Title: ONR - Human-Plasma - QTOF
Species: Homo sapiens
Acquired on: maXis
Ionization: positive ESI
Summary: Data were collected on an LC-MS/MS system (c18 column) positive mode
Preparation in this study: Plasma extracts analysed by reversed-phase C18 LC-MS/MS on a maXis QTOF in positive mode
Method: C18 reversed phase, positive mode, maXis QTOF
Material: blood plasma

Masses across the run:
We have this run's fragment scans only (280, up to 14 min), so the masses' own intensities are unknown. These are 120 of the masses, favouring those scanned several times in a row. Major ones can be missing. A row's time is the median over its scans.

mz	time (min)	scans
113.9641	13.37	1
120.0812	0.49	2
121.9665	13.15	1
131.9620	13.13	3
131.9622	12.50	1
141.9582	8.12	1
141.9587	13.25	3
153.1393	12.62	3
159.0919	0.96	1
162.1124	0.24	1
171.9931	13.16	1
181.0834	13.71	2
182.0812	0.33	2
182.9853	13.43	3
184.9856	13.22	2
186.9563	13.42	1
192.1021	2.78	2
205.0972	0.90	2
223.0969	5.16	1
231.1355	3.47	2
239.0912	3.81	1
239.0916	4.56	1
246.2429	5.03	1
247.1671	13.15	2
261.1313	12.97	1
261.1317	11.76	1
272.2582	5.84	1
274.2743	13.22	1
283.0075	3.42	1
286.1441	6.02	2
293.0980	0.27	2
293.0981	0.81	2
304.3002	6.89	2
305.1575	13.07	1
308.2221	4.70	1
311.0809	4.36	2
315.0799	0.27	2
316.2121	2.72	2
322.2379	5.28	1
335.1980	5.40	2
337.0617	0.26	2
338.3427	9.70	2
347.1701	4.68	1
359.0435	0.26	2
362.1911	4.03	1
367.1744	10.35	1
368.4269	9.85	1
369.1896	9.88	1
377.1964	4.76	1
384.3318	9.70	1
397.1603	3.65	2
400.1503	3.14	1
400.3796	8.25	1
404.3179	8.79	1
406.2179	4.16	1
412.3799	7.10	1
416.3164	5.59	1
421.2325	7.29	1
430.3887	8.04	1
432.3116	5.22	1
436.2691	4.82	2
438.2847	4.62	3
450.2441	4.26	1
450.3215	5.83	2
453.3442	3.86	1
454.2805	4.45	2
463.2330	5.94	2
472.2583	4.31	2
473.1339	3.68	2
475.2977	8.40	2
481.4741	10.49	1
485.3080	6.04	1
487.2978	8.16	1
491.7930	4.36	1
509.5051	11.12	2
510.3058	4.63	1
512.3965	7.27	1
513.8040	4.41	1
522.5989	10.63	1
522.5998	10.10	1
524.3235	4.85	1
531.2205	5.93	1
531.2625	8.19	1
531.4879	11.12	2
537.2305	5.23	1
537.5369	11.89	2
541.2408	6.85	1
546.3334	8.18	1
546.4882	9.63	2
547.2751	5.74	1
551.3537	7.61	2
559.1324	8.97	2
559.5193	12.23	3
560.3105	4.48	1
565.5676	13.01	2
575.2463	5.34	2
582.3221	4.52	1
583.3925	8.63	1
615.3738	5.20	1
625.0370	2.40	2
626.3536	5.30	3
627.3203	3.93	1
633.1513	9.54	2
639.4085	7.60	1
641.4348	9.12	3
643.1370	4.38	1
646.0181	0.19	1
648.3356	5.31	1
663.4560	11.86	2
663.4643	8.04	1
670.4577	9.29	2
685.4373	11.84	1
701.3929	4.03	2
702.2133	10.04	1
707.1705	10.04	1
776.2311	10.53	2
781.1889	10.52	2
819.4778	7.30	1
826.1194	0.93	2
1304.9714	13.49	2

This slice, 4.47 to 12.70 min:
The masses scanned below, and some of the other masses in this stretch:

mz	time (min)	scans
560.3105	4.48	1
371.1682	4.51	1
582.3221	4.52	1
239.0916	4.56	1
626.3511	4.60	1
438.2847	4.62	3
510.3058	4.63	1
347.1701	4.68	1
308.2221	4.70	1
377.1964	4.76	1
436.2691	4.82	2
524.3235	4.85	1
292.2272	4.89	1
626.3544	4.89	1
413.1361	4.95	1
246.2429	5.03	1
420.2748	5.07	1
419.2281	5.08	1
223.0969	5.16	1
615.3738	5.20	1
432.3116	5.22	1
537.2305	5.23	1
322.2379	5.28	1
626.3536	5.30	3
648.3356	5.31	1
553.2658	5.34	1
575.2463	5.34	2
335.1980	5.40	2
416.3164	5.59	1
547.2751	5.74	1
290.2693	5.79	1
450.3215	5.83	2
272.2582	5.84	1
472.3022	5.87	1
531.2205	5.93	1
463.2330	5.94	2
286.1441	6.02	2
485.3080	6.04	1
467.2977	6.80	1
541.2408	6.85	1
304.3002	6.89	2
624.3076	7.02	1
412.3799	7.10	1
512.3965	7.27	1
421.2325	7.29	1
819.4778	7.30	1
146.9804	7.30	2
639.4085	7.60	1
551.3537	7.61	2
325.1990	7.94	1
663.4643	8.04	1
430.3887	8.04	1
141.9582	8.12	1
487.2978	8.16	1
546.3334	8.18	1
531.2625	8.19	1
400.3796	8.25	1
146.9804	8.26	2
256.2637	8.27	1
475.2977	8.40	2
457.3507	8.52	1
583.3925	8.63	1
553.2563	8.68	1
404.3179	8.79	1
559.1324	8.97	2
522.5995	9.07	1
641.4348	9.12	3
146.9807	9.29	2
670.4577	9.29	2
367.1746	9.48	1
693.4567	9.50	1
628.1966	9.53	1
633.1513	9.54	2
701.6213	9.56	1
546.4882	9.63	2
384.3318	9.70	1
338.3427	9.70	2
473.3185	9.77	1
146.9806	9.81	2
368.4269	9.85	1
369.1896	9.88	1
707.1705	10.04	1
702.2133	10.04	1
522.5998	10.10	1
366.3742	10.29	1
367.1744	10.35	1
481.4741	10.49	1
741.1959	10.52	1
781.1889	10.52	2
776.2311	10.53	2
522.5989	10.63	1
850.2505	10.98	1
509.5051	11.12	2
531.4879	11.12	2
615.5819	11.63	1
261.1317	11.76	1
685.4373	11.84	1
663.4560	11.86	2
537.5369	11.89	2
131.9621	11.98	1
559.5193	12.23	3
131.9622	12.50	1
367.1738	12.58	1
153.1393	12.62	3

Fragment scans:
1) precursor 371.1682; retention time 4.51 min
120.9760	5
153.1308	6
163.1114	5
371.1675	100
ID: Ion formula probably C16H28NaO8+. Another ion of the same compound would help confirm this.

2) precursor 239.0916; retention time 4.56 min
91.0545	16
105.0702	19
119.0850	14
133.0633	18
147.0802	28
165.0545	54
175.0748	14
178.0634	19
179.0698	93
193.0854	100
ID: Ion C12H15O5+, likely [M+H]+ of C12H14O5; structure open. Estimated probability 0.78.
Candidates for C12H14O5 [M+H]+, with the chance of each:
- 0.22 3-carboxy-4-methyl-5-propylene-2-furanpropanoic acid, CC=Cc1oc(CCC(=O)O)c(C(=O)O)c1C
- 0.05 3,4-dimethyl-5-carboxyethyl-2-furanacrylic acid, Cc1c(C=CC(=O)O)oc(CCC(=O)O)c1C
- 0.73 something else
Annotated peaks:
- 193.0854 C11H13O3+ (loss of CH2O2)
- 179.0698 C10H11O3+ (loss of C2H4O2)
- 178.0634 C10H10O3+•
- 175.0748 C11H11O2+ (loss of CH2O2 + H2O)
- 165.0545 C9H9O3+ (loss of C3H6O2)
- 147.0802 C10H11O+ (loss of C2H4O4)
- 119.0850 C9H11+
- 105.0702 C8H9+
- 91.0545 C7H7+

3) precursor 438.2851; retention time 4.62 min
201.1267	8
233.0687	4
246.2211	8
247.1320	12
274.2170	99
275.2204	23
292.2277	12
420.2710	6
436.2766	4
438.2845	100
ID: Ion formula probably C24H40NO6+. Estimated probability 0.57.
Annotated peaks:
- 438.2845 C24H40NO6+ (precursor)
- 292.2277 C18H30NO2+
- 274.2170 C18H28NO+

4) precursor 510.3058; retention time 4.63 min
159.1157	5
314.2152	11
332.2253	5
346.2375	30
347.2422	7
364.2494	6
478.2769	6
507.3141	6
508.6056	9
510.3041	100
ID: Ion formula probably C25H45NNaO8+. Another ion of the same compound would help confirm this.

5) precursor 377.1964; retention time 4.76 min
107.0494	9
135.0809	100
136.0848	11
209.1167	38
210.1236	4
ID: Likely Bisphenol A bis(2,3-dihydroxypropyl) ether, CC(C)(c1ccc(OCC(O)CO)cc1)c1ccc(OCC(O)CO)cc1 (C21H28O6, [M+H]+). Estimated probability 0.85. Likely class: Benzene and substituted derivatives.
Candidates for C21H28O6 [M+H]+, with the chance of each:
- 0.85 Bisphenol A bis(2,3-dihydroxypropyl) ether, CC(C)(c1ccc(OCC(O)CO)cc1)c1ccc(OCC(O)CO)cc1
- 0.15 something else
Annotated peaks:
- 135.0809 C9H11O+
- 107.0494 C7H7O+

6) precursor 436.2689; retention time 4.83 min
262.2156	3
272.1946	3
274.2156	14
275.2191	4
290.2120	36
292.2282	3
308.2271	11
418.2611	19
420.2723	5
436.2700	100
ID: Ion formula C24H38NO6+; adduct and structure open.

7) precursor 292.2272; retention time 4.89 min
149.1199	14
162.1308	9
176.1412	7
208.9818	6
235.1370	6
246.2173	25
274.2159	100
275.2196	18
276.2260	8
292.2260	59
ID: Ion formula C18H30NO2+; adduct and structure open. This scan alone may not settle the call.

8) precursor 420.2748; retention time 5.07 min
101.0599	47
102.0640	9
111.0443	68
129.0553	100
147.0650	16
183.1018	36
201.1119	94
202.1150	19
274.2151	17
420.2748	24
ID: Ion formula probably C24H38NO5+. This scan alone may not settle the call. Estimated probability 0.81.
Annotated peaks:
- 420.2748 C24H38NO5+ (precursor)
- 201.1119 C10H17O4+
- 183.1018 C10H15O3+
- 147.0650 C6H11O4+
- 129.0553 C6H9O3+
- 111.0443 C6H7O2+
- 101.0599 C5H9O2+

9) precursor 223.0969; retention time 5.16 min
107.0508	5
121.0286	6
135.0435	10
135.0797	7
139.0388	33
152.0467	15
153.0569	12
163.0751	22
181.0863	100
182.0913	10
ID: Ion formula C12H15O4+; adduct and structure open. Estimated probability 1.00. Likely class: Fatty Acyls.
Annotated peaks:
- 181.0863 C10H13O3+ (loss of C2H2O)
- 163.0751 C10H11O2+ (loss of C2H4O2)
- 152.0467 C8H8O3+•
- 139.0388 C7H7O3+ (loss of C5H8O)
- 135.0435 C8H7O2+ (loss of C4H8O2)
- 121.0286 C7H5O2+

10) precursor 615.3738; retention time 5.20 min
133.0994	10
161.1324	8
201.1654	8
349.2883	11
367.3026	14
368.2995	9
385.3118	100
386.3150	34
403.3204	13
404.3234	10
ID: Ion C32H55O11+, likely [M+H]+ of C32H54O11; structure open. Estimated probability 0.87. Likely class: Steroids and steroid derivatives. This scan alone may not settle the call.
Annotated peaks:
- 403.3204 C26H43O3+
- 385.3118 C26H41O2+
- 161.1324 C12H17+

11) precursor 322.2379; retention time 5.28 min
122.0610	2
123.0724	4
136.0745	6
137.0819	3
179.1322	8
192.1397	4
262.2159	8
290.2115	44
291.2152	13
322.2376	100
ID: Ion C19H32NO3+, likely [M+H]+ of C19H31NO3; structure open. This scan alone may not settle the call. Estimated probability 0.91.
Candidates for C19H31NO3 [M+H]+, with the chance of each:
- 0.09 Penicolinate D, COC(=O)c1ccc(CCCCCCCCCCC(C)O)cn1
- 0.03 CCCCCCCCC1CCC(O)c2[nH]c(C)c(OC)c(=O)c21
- 0.88 something else
Annotated peaks:
- 322.2376 C19H32NO3+ (precursor)
- 290.2115 C18H28NO2+ (loss of CH4O)
- 122.0610 C7H8NO+

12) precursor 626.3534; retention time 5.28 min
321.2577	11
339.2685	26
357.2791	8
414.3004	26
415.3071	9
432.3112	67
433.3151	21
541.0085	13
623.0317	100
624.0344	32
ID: Ion C32H52NO11+, likely [M+H]+ of C32H51NO11; structure open.

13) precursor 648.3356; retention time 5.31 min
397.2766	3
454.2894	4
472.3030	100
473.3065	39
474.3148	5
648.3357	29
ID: Comes out with scan 12, and the two masses fit one molecule, C32H51NO11, as [M+H]+ there and [M+Na]+ here. That would make the ion C32H51NNaO11+.
Candidates for C32H51NO11 [M+Na]+, with the chance of each:
- 0.14 Glycochenodeoxycholic acid 3-glucuronide, CC(CCC(=O)NCC(=O)O)C1CCC2C3C(O)CC4CC(OC5OC(C(=O)O)C(O)C(O)C5O)CCC4(C)C3CCC12C
- 0.10 CC(CCC(=O)NCC(=O)O)C1CCC2C3CCC4CC(OC5OC(C(=O)O)C(O)C(O)C5O)CCC4(C)C3CC(O)C12C (in silico)
- 0.76 something else
Annotated peaks:
- 648.3357 C32H51NNaO11+ (precursor)
- 472.3030 C26H43NNaO5+

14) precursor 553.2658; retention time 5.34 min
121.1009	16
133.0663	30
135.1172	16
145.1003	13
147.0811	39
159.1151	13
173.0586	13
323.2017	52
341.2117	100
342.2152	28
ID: Ion formula probably C28H41O11+. Another ion of the same compound would help confirm this. Estimated probability 0.70.
Annotated peaks:
- 341.2117 C22H29O3+
- 323.2017 C22H27O2+
- 147.0811 C10H11O+
- 135.1172 C10H15+
- 121.1009 C9H13+

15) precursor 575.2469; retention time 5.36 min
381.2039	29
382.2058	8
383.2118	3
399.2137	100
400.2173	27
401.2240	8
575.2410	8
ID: Ion C28H40NaO11+, likely [M+Na]+ of C28H40O11; structure open.

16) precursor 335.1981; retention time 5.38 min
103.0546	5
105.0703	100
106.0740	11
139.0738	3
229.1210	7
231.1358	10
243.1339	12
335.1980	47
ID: Ion C19H23N6+, likely [M+H]+ of C19H22N6; structure open. Estimated probability 0.98.
Candidates for C19H22N6 [M+H]+, with the chance of each:
- 0.05 2-N,4-N-bis(2-phenylethyl)-1,3,5-triazine-2,4,6-triamine, Nc1nc(NCCc2ccccc2)nc(NCCc2ccccc2)n1
- 0.05 Cc1ccccc1CNc1nc(N)nc(NCc2ccccc2C)n1 (in silico)
- 0.03 Cc1ccc(CNc2nc(N)nc(NCc3ccc(C)cc3)n2)cc1 (in silico)
- 0.87 something else
Annotated peaks:
- 335.1980 C19H23N6+ (precursor)
- 231.1358 C11H15N6+
- 229.1210 C11H13N6+
- 105.0703 C8H9+
- 103.0546 C8H7+

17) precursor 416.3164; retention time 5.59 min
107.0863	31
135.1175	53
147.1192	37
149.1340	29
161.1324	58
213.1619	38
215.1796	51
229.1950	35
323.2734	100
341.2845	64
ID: Likely Glycolithocholic acid, CC(CCC(=O)NCC(=O)O)C1CCC2C3CCC4CC(O)CCC4(C)C3CCC12C or a close isomer (C26H43NO4, [M+H-H2O]+). Estimated probability 0.82. Likely class: Steroids and steroid derivatives.
Candidates for C26H43NO4 [M+H-H2O]+, with the chance of each:
- 0.18 Glycolithocholic acid, CC(CCC(=O)NCC(=O)O)C1CCC2C3CCC4CC(O)CCC4(C)C3CCC12C
- 0.82 something else
Annotated peaks:
- 341.2845 C24H37O+ (loss of C2H5NO2)
- 323.2734 C24H35+ (loss of C2H7NO3)
- 229.1950 C17H25+
- 215.1796 C16H23+
- 161.1324 C12H17+
- 135.1175 C10H15+
- 107.0863 C8H11+

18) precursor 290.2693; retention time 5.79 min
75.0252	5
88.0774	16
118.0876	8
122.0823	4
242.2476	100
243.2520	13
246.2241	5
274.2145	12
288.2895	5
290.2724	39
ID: Ion formula C16H36NO3+; adduct and structure open. Another ion of the same compound would help confirm this. Estimated probability 0.92.
Annotated peaks:
- 290.2724 C16H36NO3+ (precursor)
- 242.2476 C15H32NO+ (loss of CH4O2)
- 122.0823 C4H12NO3+

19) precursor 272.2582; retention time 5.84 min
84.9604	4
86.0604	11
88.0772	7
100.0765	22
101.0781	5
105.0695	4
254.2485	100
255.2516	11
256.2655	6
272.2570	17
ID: Ion C16H34NO2+, likely [M+H]+ of C16H33NO2; structure open. Estimated probability 0.80.
Candidates for C16H33NO2 [M+H]+, with the chance of each:
- 0.11 CCCCCCCCCCCCN1CCOC(O)C1 (in silico)
- 0.89 something else
Annotated peaks:
- 272.2570 C16H34NO2+ (precursor)
- 254.2485 C16H32NO+ (loss of H2O)
- 100.0765 C5H10NO+
- 86.0604 C4H8NO+

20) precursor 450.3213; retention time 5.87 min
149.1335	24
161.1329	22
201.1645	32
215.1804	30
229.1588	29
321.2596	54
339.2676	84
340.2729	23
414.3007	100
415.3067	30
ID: Likely Glycoursodeoxycholic acid, CC(CCC(=O)NCC(=O)O)C1CCC2C3C(O)CC4CC(O)CCC4(C)C3CCC12C (C26H43NO5, [M+H]+). Estimated probability 0.81. Likely class: Steroids and steroid derivatives.
Candidates for C26H43NO5 [M+H]+, with the chance of each:
- 0.81 Glycoursodeoxycholic acid, CC(CCC(=O)NCC(=O)O)C1CCC2C3C(O)CC4CC(O)CCC4(C)C3CCC12C
- 0.03 glycodeoxycholic acid, CC(CCC(=O)NCC(=O)O)C1CCC2C3CCC4CC(O)CCC4(C)C3CC(O)C12C
- 0.16 something else
Annotated peaks:
- 414.3007 C26H40NO3+ (loss of 2 H2O)
- 229.1588 C16H21O+
- 215.1804 C16H23+
- 201.1645 C15H21+
- 161.1329 C12H17+
- 149.1335 C11H17+

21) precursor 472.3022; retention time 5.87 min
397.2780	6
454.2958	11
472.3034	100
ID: Elutes with scan 20, and together they fit one molecule, C26H43NO5, as [M+H]+ there and [M+Na]+ here. So this ion is probably C26H43NNaO5+.

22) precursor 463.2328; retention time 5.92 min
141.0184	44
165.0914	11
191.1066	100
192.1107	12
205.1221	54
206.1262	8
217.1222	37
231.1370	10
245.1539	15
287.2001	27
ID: Ion formula C25H35O8+; adduct and structure open. Estimated probability 0.98.
Annotated peaks:
- 245.1539 C16H21O2+
- 217.1222 C14H17O2+
- 205.1221 C13H17O2+
- 191.1066 C12H15O2+
- 165.0914 C10H13O2+
- 141.0184 C6H5O4+

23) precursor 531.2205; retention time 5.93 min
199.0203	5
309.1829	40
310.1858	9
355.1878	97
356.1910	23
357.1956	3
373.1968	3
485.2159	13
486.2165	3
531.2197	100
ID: Ion C26H36NaO10+, likely [M+Na]+ of C26H36O10; structure open. Estimated probability 0.90.
Annotated peaks:
- 531.2197 C26H36NaO10+ (precursor)
- 485.2159 C25H34NaO8+ (loss of CH2O2)
- 355.1878 C20H28NaO4+
- 309.1829 C19H26NaO2+

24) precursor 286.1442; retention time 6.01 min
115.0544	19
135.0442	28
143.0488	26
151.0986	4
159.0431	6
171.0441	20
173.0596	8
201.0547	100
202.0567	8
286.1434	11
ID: Piperine, C17H19NO3, [M+H]+, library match (level 2). SMILES O=C(C=CC=Cc1ccc2c(c1)OCO2)N1CCCCC1.
Annotated peaks:
- 286.1434 C17H20NO3+ (precursor)
- 201.0547 C12H9O3+ from *C(=O)C=CC=Cc1ccc2c(c1)OCO2
- 173.0596 C11H9O2+ from *C=CC=Cc1ccc2c(c1)OCO2
- 171.0441 C11H7O2+
- 143.0488 C10H7O+
- 135.0442 C8H7O2+
- 115.0544 C9H7+

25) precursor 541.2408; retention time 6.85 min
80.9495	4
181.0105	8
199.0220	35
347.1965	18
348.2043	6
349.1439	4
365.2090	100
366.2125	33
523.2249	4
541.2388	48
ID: Ion C28H38NaO9+, likely [M+Na]+ of C28H38O9; structure open. Estimated probability 0.98.
Annotated peaks:
- 541.2388 C28H38NaO9+ (precursor)
- 365.2090 C22H30NaO3+
- 199.0220 C6H8NaO6+
- 181.0105 C6H6NaO5+

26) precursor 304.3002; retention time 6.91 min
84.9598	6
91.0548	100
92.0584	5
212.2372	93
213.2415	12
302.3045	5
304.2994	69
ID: Benzododecinium, CCCCCCCCCCCC[N+](C)(C)Cc1ccccc1 or a close isomer (C21H38N, [M]+). Estimated probability 0.96. Likely class: Benzene and substituted derivatives.
Annotated peaks:
- 304.2994 C21H38N+ (precursor)
- 212.2372 C14H30N+ (loss of C7H8)
- 91.0548 C7H7+

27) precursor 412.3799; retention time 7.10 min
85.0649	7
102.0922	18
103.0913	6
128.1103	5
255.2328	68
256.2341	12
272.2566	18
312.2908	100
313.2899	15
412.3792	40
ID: Ion C25H50NO3+, likely [M+H]+ of C25H49NO3; structure open. Estimated probability 0.89. Likely class: Fatty Acyls.
Candidates for C25H49NO3 [M+H]+, with the chance of each:
- 0.18 CCCCCCCCCCCCCC(=O)OCCN1C(C)(C)CC(O)CC1(C)C (in silico)
- 0.82 something else
Annotated peaks:
- 412.3792 C25H50NO3+ (precursor)
- 313.2899 C23H37+
- 312.2908 C19H38NO2+
- 255.2328 C16H31O2+
- 102.0922 C5H12NO+
- 85.0649 C5H9O+

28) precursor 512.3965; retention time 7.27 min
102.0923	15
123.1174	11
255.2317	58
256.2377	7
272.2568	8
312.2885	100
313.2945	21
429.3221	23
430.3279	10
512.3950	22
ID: Ion C29H54NO6+, likely [M+H]+ of C29H53NO6; structure open.

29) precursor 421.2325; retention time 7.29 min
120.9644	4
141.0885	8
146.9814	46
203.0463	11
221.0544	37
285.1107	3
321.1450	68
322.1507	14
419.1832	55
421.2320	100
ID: Ion C18H39NaO7P+, likely [M+Na]+ of C18H39O7P; structure open. Estimated probability 0.96. Likely class: Organic phosphoric acids and derivatives.
Candidates for C18H39O7P [M+Na]+, with the chance of each:
- 0.17 Tri(butoxyethyl)phosphate, CCCCOCCOP(=O)(OCCOCCCC)OCCOCCCC
- 0.83 something else
Annotated peaks:
- 421.2320 C18H39NaO7P+ (precursor)
- 321.1450 C12H27NaO6P+
- 285.1107 C10H22O7P+
- 146.9814 C2H5NaO4P+
- 141.0885 C6H14NaO2+

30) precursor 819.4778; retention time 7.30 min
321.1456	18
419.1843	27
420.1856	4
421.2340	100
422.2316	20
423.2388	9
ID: Comes out with scan 29, and the two masses fit one molecule, C18H39O7P, as [M+Na]+ there and [2M+Na]+ here. So this ion is probably C36H78NaO14P2+.
Annotated peaks:
- 422.2316 C23H34O7+•
- 421.2340 C18H39NaO7P+

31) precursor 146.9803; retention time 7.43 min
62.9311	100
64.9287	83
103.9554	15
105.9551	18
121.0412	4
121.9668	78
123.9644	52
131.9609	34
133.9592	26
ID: Reads as inorganic or metal-containing ion. Estimated probability 0.80.

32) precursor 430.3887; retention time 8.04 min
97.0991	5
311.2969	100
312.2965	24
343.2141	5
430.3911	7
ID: Ion formula C25H52NO4+; adduct and structure open. This scan alone may not settle the call.

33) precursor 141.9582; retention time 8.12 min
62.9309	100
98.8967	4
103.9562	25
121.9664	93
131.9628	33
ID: Reads as inorganic or metal-containing ion. Estimated probability 0.80.

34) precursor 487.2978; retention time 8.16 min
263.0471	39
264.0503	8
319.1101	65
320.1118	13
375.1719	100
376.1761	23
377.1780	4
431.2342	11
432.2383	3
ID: Tentatively CC(C)(C)c1cc2c(c(C(C)(C)C)c1)OP(=O)(O)Oc1c(cc(C(C)(C)C)cc1C(C)(C)C)C2 (C29H43O4P, [M+H]+). Estimated probability 0.53. Likely class: Organic phosphoric acids and derivatives.
Candidates for C29H43O4P [M+H]+, with the chance of each:
- 0.53 CC(C)(C)c1cc2c(c(C(C)(C)C)c1)OP(=O)(O)Oc1c(cc(C(C)(C)C)cc1C(C)(C)C)C2
- 0.04 CC(C)(C)c1ccc2c(C(C)(C)C)c1Cc1c(C(C)(C)C)ccc(c1C(C)(C)C)OP(=O)(O)O2
- 0.04 COP1(=O)Oc2c(cc(C(C)(C)C)cc2C(C)(C)C)-c2cc(C(C)(C)C)cc(C(C)(C)C)c2O1
- 0.04 CC(C)(C)c1cc2c(c(C(C)(C)C)c1)Cc1c(cc(C(C)(C)C)cc1C(C)(C)C)OP(=O)(O)O2
- 0.35 something else
Annotated peaks:
- 431.2342 C25H36O4P+ (loss of C4H8)
- 375.1719 C21H28O4P+
- 319.1101 C17H20O4P+
- 263.0471 C13H12O4P+

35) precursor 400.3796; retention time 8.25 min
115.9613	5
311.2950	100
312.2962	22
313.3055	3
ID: [M]+ of C24H50NO3; a weak lead is 2-hydroxyethyl-dimethyl-(2-octadecanoyloxyethyl)azanium, CCCCCCCCCCCCCCCCCC(=O)OCC[N+](C)(C)CCO or something close to it. Estimated probability 0.59.
Annotated peaks:
- 311.2950 C20H39O2+ (loss of C4H11NO)

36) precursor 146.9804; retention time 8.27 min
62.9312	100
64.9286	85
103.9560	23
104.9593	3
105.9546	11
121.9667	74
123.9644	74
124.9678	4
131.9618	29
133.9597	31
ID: Reads as inorganic or metal-containing ion. Estimated probability 0.80.

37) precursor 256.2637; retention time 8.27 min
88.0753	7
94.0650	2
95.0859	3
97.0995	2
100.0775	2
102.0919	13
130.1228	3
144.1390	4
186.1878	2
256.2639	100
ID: Likely Palmitamide, CCCCCCCCCCCCCCCC(N)=O or a close isomer (C16H33NO, [M+H]+). Estimated probability 0.73.
Annotated peaks:
- 256.2639 C16H34NO+ (precursor)
- 144.1390 C8H18NO+
- 130.1228 C7H16NO+
- 102.0919 C5H12NO+
- 95.0859 C7H11+
- 88.0753 C4H10NO+

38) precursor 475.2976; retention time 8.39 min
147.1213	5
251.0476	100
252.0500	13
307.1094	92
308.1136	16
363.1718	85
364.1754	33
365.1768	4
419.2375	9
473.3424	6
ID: Ion C28H44O4P+, likely [M+H]+ of C28H43O4P; structure open. Estimated probability 0.90. Likely class: Organic phosphoric acids and derivatives.
Annotated peaks:
- 363.1718 C20H28O4P+
- 307.1094 C16H20O4P+
- 251.0476 C12H12O4P+

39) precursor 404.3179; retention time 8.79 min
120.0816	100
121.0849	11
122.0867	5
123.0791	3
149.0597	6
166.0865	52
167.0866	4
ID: Likely Phe-C16:0, CCCCCCCCCCCCCCCC(=O)NC(Cc1ccccc1)C(=O)O or a close isomer (C25H41NO3, [M+H]+). Estimated probability 0.82. Likely class: Carboxylic acids and derivatives.
Annotated peaks:
- 167.0866 C13H11+
- 166.0865 C9H12NO2+
- 149.0597 C9H9O2+
- 120.0816 C8H10N+

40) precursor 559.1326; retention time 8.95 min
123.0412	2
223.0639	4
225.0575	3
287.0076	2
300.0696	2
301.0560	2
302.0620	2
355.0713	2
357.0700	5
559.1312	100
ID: Reads as siloxane background ion. This scan alone may not settle the call. Estimated probability 0.93.

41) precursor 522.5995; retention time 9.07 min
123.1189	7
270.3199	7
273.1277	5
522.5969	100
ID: Ion formula probably C36H76N+. This scan alone may not settle the call.

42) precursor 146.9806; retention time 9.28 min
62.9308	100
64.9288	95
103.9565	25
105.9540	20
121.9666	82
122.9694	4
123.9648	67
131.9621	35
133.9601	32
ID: Reads as inorganic or metal-containing ion. Estimated probability 0.80.

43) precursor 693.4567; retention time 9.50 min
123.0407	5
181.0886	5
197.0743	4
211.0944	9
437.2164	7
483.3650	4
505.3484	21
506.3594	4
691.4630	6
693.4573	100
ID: Ion formula C37H66NaO10+; adduct and structure open. This scan alone may not settle the call.

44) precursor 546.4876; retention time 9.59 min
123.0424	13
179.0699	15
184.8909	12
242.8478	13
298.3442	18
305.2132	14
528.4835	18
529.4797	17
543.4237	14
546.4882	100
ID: Ion formula probably C35H64NO3+. This scan alone may not settle the call.

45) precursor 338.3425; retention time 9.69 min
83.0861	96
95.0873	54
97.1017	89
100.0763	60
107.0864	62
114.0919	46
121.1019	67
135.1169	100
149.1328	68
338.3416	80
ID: Ion C22H44NO+, likely [M+H]+ of C22H43NO; structure open. Estimated probability 0.96. Likely class: Fatty Acyls.
Annotated peaks:
- 338.3416 C22H44NO+ (precursor)
- 149.1328 C11H17+
- 135.1169 C10H15+
- 121.1019 C9H13+
- 114.0919 C6H12NO+
- 107.0864 C8H11+
- 100.0763 C5H10NO+
- 97.1017 C7H13+
- 83.0861 C6H11+

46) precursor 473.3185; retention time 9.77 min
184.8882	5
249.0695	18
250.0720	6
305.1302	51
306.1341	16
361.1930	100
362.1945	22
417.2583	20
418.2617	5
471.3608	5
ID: Ion C29H46O3P+, likely [M+H]+ of C29H45O3P; structure open. Estimated probability 0.94. Likely class: Benzene and substituted derivatives.
Candidates for C29H45O3P [M+H]+, with the chance of each:
- 0.25 CC(C)(C)c1ccc(OP(C)(=O)Oc2ccc(C(C)(C)C)cc2C(C)(C)C)c(C(C)(C)C)c1
- 0.14 bis(2,4-ditert-butylphenyl) methyl phosphite, COP(Oc1ccc(C(C)(C)C)cc1C(C)(C)C)Oc1ccc(C(C)(C)C)cc1C(C)(C)C
- 0.11 Cc1cc(C(C)(C)C)c(OP(O)Oc2ccc(C(C)(C)C)cc2C(C)(C)C)c(C(C)(C)C)c1
- 0.50 something else
Annotated peaks:
- 361.1930 C21H30O3P+
- 305.1302 C17H22O3P+

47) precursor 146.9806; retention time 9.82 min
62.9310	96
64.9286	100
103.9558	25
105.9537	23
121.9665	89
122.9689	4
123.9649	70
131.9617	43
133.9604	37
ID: Reads as inorganic or metal-containing ion. Estimated probability 0.80.

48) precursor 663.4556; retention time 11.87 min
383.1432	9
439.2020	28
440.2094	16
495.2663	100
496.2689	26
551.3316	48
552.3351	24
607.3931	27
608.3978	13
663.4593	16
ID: Level 2: Tris(2,4-di-tert-butylphenyl)phosphate | C42H63O4P | [M+H]+ | CC(C)(C)c1ccc(OP(=O)(Oc2ccc(C(C)(C)C)cc2C(C)(C)C)Oc2ccc(C(C)(C)C)cc2C(C)(C)C)c(C(C)(C)C)c1. Belongs to Organic acids and derivatives / Organic phosphoric acids and derivatives.
Annotated peaks:
- 663.4593 C42H64O4P+ (precursor)
- 607.3931 C38H56O4P+ (loss of C4H8)
- 495.2663 C30H40O4P+

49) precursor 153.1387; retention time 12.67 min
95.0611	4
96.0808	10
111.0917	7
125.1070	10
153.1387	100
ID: Ion formula C9H17N2+; adduct and structure open. Estimated probability 1.00. Likely class: Azepanes.
Annotated peaks:
- 153.1387 C9H17N2+ (precursor)
- 125.1070 C7H13N2+ (loss of C2H4)
- 111.0917 C6H11N2+ (loss of C3H6)
- 96.0808 C6H10N+ (loss of C3H7N)
- 95.0611 C5H7N2+ (loss of C4H10)

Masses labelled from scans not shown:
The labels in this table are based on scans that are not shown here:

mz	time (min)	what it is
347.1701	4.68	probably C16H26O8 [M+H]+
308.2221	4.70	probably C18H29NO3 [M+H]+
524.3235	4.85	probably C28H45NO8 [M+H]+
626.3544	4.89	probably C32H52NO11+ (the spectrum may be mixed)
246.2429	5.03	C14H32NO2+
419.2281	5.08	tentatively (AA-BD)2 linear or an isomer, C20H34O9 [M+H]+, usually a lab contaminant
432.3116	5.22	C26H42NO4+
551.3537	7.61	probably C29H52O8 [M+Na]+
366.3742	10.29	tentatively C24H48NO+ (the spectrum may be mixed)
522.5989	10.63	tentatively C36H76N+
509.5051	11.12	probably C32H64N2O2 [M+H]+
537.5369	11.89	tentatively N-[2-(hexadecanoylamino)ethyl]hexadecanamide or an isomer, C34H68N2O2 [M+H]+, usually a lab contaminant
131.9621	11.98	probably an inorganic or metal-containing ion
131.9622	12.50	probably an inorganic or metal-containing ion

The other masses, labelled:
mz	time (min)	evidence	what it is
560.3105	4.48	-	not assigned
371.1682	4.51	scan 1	tentatively C16H28NaO8+
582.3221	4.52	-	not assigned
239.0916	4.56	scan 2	probably C12H14O5 [M+H]+
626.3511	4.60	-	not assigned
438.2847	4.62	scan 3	tentatively C24H40NO6+
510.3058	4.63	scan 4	tentatively C25H45NNaO8+
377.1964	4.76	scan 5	likely Bisphenol A bis(2,3-dihydroxypropyl) ether, C21H28O6 [M+H]+, usually a lab contaminant
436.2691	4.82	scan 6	probably C24H38NO6+
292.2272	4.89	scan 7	probably C18H30NO2+
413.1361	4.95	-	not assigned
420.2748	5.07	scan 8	tentatively C24H38NO5+
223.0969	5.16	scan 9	C12H15O4+
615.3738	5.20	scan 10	probably C32H54O11 [M+H]+
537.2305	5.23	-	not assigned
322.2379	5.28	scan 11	probably C19H31NO3 [M+H]+
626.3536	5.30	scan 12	probably C32H51NO11 [M+H]+
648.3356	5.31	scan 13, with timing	probably [M+Na]+ of the molecule that gives 626.3536 (C32H51NO11)
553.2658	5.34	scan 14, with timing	probably [M+H]+ of the molecule that gives 575.2463 (C28H40O11)
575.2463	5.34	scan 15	probably C28H40O11 [M+Na]+
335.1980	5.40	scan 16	probably C19H22N6 [M+H]+
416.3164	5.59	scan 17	likely Glycolithocholic acid or an isomer, C26H43NO4 [M+H-H2O]+
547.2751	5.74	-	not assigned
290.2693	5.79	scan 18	probably C16H36NO3+
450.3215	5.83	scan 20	likely Glycoursodeoxycholic acid, C26H43NO5 [M+H]+
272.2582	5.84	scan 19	probably C16H33NO2 [M+H]+
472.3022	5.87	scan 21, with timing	probably [M+Na]+ of the molecule that gives 450.3215 (likely Glycoursodeoxycholic acid)
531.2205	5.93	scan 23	probably C26H36O10 [M+Na]+
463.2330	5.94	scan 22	C25H35O8+
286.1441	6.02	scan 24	putatively Piperine, C17H19NO3 [M+H]+
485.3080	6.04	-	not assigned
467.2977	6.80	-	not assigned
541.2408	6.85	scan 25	probably C28H38O9 [M+Na]+
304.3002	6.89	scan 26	Benzododecinium or an isomer, C21H38N [M]+, usually a lab contaminant
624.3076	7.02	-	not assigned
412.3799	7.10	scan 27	probably C25H49NO3 [M+H]+
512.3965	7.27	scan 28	probably C29H53NO6 [M+H]+
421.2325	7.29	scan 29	probably C18H39O7P [M+Na]+
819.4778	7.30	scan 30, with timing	probably [2M+Na]+ of the molecule that gives 421.2325 (C18H39O7P)
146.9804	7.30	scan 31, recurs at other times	probably an inorganic or metal-containing ion (perhaps background, or a peak's tail)
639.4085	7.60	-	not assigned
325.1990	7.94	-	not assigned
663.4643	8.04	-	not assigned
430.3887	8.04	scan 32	probably C25H52NO4+
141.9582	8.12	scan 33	probably an inorganic or metal-containing ion
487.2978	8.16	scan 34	tentatively CC(C)(C)c1cc2c(c(C(C)(C)C)c1)OP(=O)(O)Oc1c(cc(C(C)(C)C)cc1C(C)(C)C)C2, C29H43O4P [M+H]+, usually a lab contaminant
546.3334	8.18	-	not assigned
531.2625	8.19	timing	probably [M+2Na-H]+ of the molecule that gives 487.2978 (C29H43O4P), usually a lab contaminant
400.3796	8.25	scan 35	tentatively 2-hydroxyethyl-dimethyl-(2-octadecanoyloxyethyl)azanium or an isomer, C24H50NO3 [M]+, usually a lab contaminant
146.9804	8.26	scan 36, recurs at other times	probably an inorganic or metal-containing ion (perhaps background, or a peak's tail)
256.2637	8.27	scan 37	likely Palmitamide or an isomer, C16H33NO [M+H]+, usually a lab contaminant
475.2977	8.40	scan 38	probably C28H43O4P [M+H]+
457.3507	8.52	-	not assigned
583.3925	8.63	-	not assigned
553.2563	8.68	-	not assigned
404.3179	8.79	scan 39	likely Phe-C16:0 or an isomer, C25H41NO3 [M+H]+
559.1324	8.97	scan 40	probably a siloxane background ion
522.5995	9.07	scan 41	tentatively C36H76N+
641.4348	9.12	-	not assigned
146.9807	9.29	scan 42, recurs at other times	probably an inorganic or metal-containing ion (perhaps background, or a peak's tail)
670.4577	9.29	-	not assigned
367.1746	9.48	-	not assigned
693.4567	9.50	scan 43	probably C37H66NaO10+
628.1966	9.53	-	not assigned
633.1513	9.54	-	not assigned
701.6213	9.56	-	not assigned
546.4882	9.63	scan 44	tentatively C35H64NO3+
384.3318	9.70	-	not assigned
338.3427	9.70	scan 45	probably C22H43NO [M+H]+
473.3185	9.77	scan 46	probably C29H45O3P [M+H]+
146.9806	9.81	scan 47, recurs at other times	probably an inorganic or metal-containing ion (perhaps background, or a peak's tail)
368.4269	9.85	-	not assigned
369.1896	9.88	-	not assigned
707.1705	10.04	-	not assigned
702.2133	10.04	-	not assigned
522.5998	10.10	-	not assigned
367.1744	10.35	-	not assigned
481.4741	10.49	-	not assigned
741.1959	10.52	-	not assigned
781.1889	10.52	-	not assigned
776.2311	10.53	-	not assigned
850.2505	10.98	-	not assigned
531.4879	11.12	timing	probably [M+Na]+ of the molecule that gives 509.5051 (C32H64N2O2)
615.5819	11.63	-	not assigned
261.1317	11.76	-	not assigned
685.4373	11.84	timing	probably [M+Na]+ of the molecule that gives 663.4560 (putatively Tris(2,4-di-tert-butylphenyl)phosphate), usually a lab contaminant
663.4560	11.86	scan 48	putatively Tris(2,4-di-tert-butylphenyl)phosphate, C42H63O4P [M+H]+, usually a lab contaminant
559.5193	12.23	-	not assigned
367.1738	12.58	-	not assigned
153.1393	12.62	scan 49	C9H17N2+

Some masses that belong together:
- At 5.30 min, 2 masses probably come from one molecule, C32H51NO11: 626.3536 [M+H]+ and 648.3356 [M+Na]+.
- At 5.34 min, 2 masses probably come from one molecule, C28H40O11: 575.2463 [M+Na]+ and 553.2658 [M+H]+.
- At 5.83 min, 2 masses probably come from one molecule, likely Glycoursodeoxycholic acid (C26H43NO5): 450.3215 [M+H]+ and 472.3022 [M+Na]+.
- At 7.29 min, 2 masses probably come from one molecule, C18H39O7P: 421.2325 [M+Na]+ and 819.4778 [2M+Na]+.
- At 8.16 min, 2 masses probably come from one molecule, tentatively CC(C)(C)c1cc2c(c(C(C)(C)C)c1)OP(=O)(O)Oc1c(cc(C(C)(C)C)cc1C(C)(C)C)C2 (C29H43O4P), usually a lab contaminant: 487.2978 [M+H]+ and 531.2625 [M+2Na-H]+.
- At 11.12 min, 2 masses probably come from one molecule, C32H64N2O2: 509.5051 [M+H]+ and 531.4879 [M+Na]+.
- At 11.86 min, 2 masses probably come from one molecule, putatively Tris(2,4-di-tert-butylphenyl)phosphate (C42H63O4P), usually a lab contaminant: 663.4560 [M+H]+ and 685.4373 [M+Na]+.